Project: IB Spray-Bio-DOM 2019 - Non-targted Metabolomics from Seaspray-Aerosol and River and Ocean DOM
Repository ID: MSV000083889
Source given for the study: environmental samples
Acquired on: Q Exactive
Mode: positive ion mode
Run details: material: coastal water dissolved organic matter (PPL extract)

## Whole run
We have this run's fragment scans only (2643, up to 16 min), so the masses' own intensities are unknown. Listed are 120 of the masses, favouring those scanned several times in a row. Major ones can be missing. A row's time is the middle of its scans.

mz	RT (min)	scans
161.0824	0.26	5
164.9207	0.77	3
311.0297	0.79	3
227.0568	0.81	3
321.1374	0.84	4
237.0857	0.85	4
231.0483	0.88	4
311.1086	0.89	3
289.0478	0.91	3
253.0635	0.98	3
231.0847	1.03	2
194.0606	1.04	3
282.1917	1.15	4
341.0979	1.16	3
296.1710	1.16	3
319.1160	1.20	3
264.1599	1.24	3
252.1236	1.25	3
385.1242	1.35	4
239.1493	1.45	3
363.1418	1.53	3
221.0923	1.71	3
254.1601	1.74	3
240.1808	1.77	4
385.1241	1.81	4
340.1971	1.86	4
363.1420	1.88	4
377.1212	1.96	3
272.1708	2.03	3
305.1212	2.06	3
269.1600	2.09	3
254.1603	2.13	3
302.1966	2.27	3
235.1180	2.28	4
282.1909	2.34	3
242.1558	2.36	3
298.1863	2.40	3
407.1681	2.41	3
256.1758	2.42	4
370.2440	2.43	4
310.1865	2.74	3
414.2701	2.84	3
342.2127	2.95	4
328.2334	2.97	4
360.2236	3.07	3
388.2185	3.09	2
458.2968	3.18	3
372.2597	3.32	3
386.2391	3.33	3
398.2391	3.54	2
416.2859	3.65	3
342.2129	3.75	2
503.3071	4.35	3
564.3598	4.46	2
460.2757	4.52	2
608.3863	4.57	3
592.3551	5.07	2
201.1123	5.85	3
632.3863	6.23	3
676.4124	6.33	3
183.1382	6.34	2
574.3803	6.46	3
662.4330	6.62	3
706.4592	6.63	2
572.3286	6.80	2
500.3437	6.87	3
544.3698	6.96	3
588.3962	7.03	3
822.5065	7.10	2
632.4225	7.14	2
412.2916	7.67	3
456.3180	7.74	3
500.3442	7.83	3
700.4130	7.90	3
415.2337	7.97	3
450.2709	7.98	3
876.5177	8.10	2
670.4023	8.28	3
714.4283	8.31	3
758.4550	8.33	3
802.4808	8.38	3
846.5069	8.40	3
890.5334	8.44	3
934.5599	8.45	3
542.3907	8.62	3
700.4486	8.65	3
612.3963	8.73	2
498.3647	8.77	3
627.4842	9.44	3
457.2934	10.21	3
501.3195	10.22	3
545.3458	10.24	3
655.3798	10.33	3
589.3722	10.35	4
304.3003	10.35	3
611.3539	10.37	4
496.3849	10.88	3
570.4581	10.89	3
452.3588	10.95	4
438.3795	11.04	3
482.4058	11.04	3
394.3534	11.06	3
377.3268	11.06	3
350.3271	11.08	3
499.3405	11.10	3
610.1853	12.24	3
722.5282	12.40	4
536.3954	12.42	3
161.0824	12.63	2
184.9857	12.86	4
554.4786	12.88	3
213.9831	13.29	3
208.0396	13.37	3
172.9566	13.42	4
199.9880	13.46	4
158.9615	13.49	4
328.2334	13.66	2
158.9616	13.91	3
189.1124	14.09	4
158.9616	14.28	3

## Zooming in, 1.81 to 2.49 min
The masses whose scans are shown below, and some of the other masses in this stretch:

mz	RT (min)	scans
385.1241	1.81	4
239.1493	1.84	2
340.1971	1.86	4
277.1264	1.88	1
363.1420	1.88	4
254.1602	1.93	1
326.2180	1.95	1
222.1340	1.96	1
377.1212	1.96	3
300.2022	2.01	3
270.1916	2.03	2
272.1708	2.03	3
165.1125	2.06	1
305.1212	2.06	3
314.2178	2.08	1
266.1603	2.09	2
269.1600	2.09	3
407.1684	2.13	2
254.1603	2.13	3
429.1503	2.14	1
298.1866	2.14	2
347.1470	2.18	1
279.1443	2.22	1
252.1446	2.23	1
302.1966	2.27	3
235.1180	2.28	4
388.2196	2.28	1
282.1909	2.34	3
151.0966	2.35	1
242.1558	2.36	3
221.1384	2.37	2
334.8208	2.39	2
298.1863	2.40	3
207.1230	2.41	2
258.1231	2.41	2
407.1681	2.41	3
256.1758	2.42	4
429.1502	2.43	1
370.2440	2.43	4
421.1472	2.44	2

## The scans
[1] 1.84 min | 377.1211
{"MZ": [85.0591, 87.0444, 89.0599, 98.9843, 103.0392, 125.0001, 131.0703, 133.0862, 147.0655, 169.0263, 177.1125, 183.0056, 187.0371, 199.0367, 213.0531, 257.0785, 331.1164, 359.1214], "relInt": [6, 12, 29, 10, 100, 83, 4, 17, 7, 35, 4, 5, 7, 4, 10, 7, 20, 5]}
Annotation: Likely formula C12H25O11P ([M+H]+, ion C12H26O11P+). Likely class: Organic phosphoric acids and derivatives.
Chance of each structure for C12H25O11P [M+H]+: O=C(O)COCCOCCOCCOCCOCCOP(=O)(O)O (in silico) (0.18); something else (0.82)

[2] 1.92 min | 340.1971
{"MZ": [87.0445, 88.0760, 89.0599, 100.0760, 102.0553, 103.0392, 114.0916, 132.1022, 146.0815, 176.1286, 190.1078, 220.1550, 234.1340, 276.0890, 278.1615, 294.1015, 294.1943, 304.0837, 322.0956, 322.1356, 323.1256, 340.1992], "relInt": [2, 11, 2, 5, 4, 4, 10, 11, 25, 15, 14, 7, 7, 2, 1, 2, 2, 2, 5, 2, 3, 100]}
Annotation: Ion formula probably C14H30NO8+.

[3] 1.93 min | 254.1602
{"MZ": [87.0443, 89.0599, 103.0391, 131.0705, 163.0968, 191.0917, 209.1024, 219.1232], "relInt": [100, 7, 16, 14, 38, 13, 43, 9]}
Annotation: Likely formula C10H20O6 ([M+NH4]+, ion C10H24NO6+).
Chance of each structure for C10H20O6 [M+NH4]+: ethyl 2-[2-[2-(2-hydroxyethoxy)ethoxy]ethoxy]acetate, CCOC(=O)COCCOCCOCCO (0.23); something else (0.77)

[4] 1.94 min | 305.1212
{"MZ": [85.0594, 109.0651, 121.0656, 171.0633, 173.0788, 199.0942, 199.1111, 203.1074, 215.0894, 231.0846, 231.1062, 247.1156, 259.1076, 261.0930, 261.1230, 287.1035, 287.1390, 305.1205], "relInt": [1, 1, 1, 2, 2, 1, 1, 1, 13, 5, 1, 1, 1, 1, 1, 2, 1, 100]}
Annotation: Likely formula C11H22O8 ([M+Na]+, ion C11H22NaO8+).

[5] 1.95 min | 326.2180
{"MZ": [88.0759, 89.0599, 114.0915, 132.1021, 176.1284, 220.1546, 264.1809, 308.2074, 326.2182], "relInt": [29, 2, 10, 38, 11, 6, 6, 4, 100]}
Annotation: Likely formula C14H31NO7 ([M+H]+, ion C14H32NO7+).
Chance of each structure for C14H31NO7 [M+H]+: OCCNCCOCCOCCOCCOCCOCCO (0.05); 2-[bis[2-[2-(2-hydroxyethoxy)ethoxy]ethyl]amino]ethanol, OCCOCCOCCN(CCO)CCOCCOCCO (0.05); OCCOCCNCCOCCOCCOCCOCCO (0.03); something else (0.87)

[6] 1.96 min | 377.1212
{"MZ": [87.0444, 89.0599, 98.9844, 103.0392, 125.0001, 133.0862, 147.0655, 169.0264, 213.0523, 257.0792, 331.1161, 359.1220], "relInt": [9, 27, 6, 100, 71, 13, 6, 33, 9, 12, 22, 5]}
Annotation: Likely formula C12H25O11P ([M+H]+, ion C12H26O11P+). Likely class: Organic phosphoric acids and derivatives.
Chance of each structure for C12H25O11P [M+H]+: O=C(O)COCCOCCOCCOCCOCCOP(=O)(O)O (in silico) (0.18); something else (0.82)

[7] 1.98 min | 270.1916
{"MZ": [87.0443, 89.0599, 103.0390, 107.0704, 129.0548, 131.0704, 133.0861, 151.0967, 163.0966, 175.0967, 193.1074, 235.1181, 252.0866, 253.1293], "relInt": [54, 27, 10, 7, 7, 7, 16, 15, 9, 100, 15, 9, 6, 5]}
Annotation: Likely formula C11H24O6 ([M+NH4]+, ion C11H28NO6+). A better scan would help confirm this.

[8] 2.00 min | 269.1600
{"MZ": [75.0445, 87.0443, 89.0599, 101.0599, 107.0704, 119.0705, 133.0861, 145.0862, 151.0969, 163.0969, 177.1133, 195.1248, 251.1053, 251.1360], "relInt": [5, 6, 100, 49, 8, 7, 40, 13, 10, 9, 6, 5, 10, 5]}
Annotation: Formula candidates: C11H25O7+ 0.76. If right, neutral C11H24O7, [M+H]+. Small ions: 163.0969 C7H15O4+, 151.0969 C6H15O4+, 119.0705 C5H11O3+, 107.0704 C4H11O3+, 89.0599 C4H9O2+. Commonly read as 89.0599 (polyethylene glycol unit), though other structures fit.

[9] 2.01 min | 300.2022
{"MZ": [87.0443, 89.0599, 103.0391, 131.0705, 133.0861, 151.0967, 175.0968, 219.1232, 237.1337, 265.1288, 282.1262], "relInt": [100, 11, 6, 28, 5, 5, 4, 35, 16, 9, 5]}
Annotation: Tentatively Hexaethylene glycol, OCCOCCOCCOCCOCCOCCO or a related isomer (C12H26O7, [M+NH4]+).
Chance of each structure for C12H26O7 [M+NH4]+: Hexaethylene glycol, OCCOCCOCCOCCOCCOCCO (0.30); something else (0.70)

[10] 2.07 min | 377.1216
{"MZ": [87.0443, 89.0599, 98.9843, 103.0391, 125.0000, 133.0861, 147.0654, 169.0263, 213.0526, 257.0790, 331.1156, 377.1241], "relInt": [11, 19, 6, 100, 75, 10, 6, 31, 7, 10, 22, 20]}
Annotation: Likely formula C12H25O11P ([M+H]+, ion C12H26O11P+). Likely class: Organic phosphoric acids and derivatives.
Chance of each structure for C12H25O11P [M+H]+: O=C(O)COCCOCCOCCOCCOCCOP(=O)(O)O (in silico) (0.18); something else (0.82)

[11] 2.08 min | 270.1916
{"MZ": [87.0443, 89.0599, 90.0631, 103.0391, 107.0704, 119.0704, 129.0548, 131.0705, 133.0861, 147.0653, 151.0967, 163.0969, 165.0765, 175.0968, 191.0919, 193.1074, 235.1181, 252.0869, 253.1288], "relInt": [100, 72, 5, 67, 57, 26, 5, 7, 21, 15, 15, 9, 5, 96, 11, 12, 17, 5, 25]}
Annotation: Likely formula C11H24O6 ([M+NH4]+, ion C11H28NO6+).

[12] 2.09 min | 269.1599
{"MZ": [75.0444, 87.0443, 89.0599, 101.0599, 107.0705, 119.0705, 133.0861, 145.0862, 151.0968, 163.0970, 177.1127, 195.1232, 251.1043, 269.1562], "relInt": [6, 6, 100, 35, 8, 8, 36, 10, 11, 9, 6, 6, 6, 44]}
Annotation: Likely formula C11H24O7 ([M+H]+, ion C11H25O7+). Likely class: Glycerolipids.
Chance of each structure for C11H24O7 [M+H]+: 1,3-bis[2-(2-hydroxyethoxy)ethoxy]propan-2-ol, OCCOCCOCC(O)COCCOCCO (0.15); OCCOCCOCCOCC(O)COCCO (in silico) (0.08); OCCOCCOCCOCCOCC(O)CO (0.08); 2-[2-[1,3-bis(2-hydroxyethoxy)propan-2-yloxy]ethoxy]ethanol, OCCOCCOC(COCCO)COCCO (0.04); something else (0.65)

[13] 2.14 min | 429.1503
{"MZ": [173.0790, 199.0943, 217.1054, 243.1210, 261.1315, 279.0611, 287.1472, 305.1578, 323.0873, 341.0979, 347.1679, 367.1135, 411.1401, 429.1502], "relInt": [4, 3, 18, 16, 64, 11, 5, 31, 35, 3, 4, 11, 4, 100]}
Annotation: Ion formula probably C14H31NaO11P+.
Chance of each structure for C14H31O11P [M+Na]+: O=P(O)(O)OCCOCCOCCOCCOCCOCCOCCO (in silico) (0.11); O=P(O)(OCCO)OCCOCCOCCOCCOCCOCCO (in silico) (0.05); something else (0.84)

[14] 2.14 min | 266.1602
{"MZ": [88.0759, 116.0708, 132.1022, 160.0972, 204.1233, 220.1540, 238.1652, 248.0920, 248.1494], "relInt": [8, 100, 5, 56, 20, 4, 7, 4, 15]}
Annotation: Likely formula C11H23NO6 ([M+H]+, ion C11H24NO6+). Likely class: Carboxylic acids and derivatives.
Chance of each structure for C11H23NO6 [M+H]+: O=CN(CCOCCO)CCOCCOCCO (in silico) (0.12); something else (0.88)

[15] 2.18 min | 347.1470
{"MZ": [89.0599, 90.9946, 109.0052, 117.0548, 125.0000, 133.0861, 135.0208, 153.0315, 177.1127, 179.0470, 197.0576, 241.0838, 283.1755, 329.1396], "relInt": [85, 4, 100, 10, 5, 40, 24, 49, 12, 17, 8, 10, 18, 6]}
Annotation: Ion formula probably C14H28KO7+. This ion alone may not settle the call.

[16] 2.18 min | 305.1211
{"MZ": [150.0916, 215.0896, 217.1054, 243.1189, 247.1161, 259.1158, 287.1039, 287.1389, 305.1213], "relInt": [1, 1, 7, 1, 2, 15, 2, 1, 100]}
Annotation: Likely formula C11H22O8 ([M+Na]+, ion C11H22NaO8+).
Chance of each structure for C11H22O8 [M+Na]+: O=C(O)C(O)COCCOCCOCCOCCO (in silico) (0.20); something else (0.80)

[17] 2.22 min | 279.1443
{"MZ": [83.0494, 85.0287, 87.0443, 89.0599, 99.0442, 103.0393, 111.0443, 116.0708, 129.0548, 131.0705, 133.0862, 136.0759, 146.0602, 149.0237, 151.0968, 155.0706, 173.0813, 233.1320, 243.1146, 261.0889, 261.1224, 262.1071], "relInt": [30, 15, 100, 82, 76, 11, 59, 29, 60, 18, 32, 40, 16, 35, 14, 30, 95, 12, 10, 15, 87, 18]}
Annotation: Small ions: 173.0813 C8H13O4+, 129.0548 C6H9O3+, 99.0442 C5H7O2+, 89.0599 C4H9O2+, 87.0443 C4H7O2+. Commonly read as 89.0599 (polyethylene glycol unit), though other structures fit.

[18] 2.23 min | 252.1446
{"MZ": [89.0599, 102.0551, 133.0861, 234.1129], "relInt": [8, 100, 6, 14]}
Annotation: Ion formula C10H22NO6+; adduct and structure open. Likely class: Carboxylic acids and derivatives.

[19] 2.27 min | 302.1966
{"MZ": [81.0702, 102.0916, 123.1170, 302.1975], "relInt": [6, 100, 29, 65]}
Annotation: [M+H]+ of C15H27NO5; best candidate, uncertain: CC1(C)CC(OC(=O)CCC(=O)O)CC(C)(C)N1CCO.
Chance of each structure for C15H27NO5 [M+H]+: CC1(C)CC(OC(=O)CCC(=O)O)CC(C)(C)N1CCO (0.55); CC1(C)CC(O)CC(C)(C)N1CCOC(=O)CCC(=O)O (0.07); CCON1C(C)(C)CC(OC(=O)CCC(=O)O)CC1(C)C (0.03); something else (0.35)

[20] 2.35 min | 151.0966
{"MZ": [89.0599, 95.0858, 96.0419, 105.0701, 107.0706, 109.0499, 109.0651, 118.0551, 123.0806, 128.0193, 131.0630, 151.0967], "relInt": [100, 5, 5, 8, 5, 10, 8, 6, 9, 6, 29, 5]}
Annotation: Likely Triethylene glycol, OCCOCCOCCO (C6H14O4, [M+H]+). Likely class: Organooxygen compounds.
Chance of each structure for C6H14O4 [M+H]+: Triethylene glycol, OCCOCCOCCO (0.77); something else (0.23)

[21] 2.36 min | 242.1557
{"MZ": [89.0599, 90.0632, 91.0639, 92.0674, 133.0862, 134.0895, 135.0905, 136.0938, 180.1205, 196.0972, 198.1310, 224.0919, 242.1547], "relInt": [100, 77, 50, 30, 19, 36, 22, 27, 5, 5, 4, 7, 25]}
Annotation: Unknown.

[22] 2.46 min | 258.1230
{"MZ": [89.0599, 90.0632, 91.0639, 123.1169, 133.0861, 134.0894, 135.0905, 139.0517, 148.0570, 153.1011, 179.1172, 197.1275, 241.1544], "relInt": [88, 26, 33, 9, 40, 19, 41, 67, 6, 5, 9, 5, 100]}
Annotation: Small ions: 123.1169 C9H15+, 89.0599 C4H9O2+. Commonly read as 89.0599 (polyethylene glycol unit), though other structures fit.

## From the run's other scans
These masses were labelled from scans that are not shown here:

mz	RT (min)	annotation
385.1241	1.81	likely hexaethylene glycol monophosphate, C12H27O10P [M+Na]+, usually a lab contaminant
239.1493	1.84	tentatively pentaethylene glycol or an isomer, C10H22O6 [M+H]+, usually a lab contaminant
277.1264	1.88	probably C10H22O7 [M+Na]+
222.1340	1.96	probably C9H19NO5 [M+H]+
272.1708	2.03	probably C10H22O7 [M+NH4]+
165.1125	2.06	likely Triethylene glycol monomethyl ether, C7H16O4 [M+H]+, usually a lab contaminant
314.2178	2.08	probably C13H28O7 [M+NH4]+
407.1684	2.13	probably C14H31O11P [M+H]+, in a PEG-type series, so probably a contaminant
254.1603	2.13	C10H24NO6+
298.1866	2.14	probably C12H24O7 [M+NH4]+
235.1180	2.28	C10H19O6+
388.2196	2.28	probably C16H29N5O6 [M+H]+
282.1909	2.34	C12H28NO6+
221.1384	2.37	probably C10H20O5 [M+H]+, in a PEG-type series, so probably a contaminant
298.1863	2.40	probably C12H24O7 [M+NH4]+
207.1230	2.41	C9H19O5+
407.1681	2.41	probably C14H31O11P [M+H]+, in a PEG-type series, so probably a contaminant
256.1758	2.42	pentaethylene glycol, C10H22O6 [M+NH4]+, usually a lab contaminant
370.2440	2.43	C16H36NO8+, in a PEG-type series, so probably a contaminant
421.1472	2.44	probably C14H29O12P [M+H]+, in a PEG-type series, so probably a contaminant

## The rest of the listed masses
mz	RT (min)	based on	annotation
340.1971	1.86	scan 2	tentatively C14H30NO8+
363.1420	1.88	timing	probably [M+H]+ of the molecule that gives 385.1241 (likely hexaethylene glycol monophosphate), usually a lab contaminant
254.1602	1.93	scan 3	probably C10H20O6 [M+NH4]+
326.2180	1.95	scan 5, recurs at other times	probably C14H31NO7 [M+H]+ (perhaps background, or a peak's tail)
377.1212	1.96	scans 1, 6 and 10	probably C12H25O11P [M+H]+, in a PEG-type series, so probably a contaminant
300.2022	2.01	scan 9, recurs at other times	tentatively Hexaethylene glycol or an isomer, C12H26O7 [M+NH4]+, usually a lab contaminant (perhaps background, or a peak's tail)
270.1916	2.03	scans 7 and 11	probably C11H24O6 [M+NH4]+
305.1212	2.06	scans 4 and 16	probably C11H22O8 [M+Na]+
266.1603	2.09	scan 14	probably C11H23NO6 [M+H]+
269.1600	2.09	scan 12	probably C11H24O7 [M+H]+
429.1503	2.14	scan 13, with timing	probably [M+Na]+ of the molecule that gives 407.1684 (C14H31O11P), in a PEG-type series, so probably a contaminant
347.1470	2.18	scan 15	tentatively C14H28KO7+
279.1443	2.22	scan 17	unassigned
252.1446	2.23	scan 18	C10H22NO6+, in a PEG-type series, so probably a contaminant
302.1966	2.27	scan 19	tentatively CC1(C)CC(OC(=O)CCC(=O)O)CC(C)(C)N1CCO, C15H27NO5 [M+H]+, usually a lab contaminant
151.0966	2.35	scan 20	likely Triethylene glycol, C6H14O4 [M+H]+, usually a lab contaminant
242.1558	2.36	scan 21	unassigned
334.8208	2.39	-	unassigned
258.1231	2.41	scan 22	unassigned
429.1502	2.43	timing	probably [M+Na]+ of the molecule that gives 407.1681 (C14H31O11P), in a PEG-type series, so probably a contaminant

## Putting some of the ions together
- At 1.81 min, 2 masses probably come from one molecule, likely hexaethylene glycol monophosphate (C12H27O10P), usually a lab contaminant: 385.1241 [M+Na]+ and 363.1420 [M+H]+.
- At 2.13 min, 2 masses probably come from one molecule, C14H31O11P, in a PEG-type series, so probably a contaminant: 407.1684 [M+H]+ and 429.1503 [M+Na]+.
- At 2.41 min, 2 masses probably come from one molecule, C14H31O11P, in a PEG-type series, so probably a contaminant: 407.1681 [M+H]+ and 429.1502 [M+Na]+.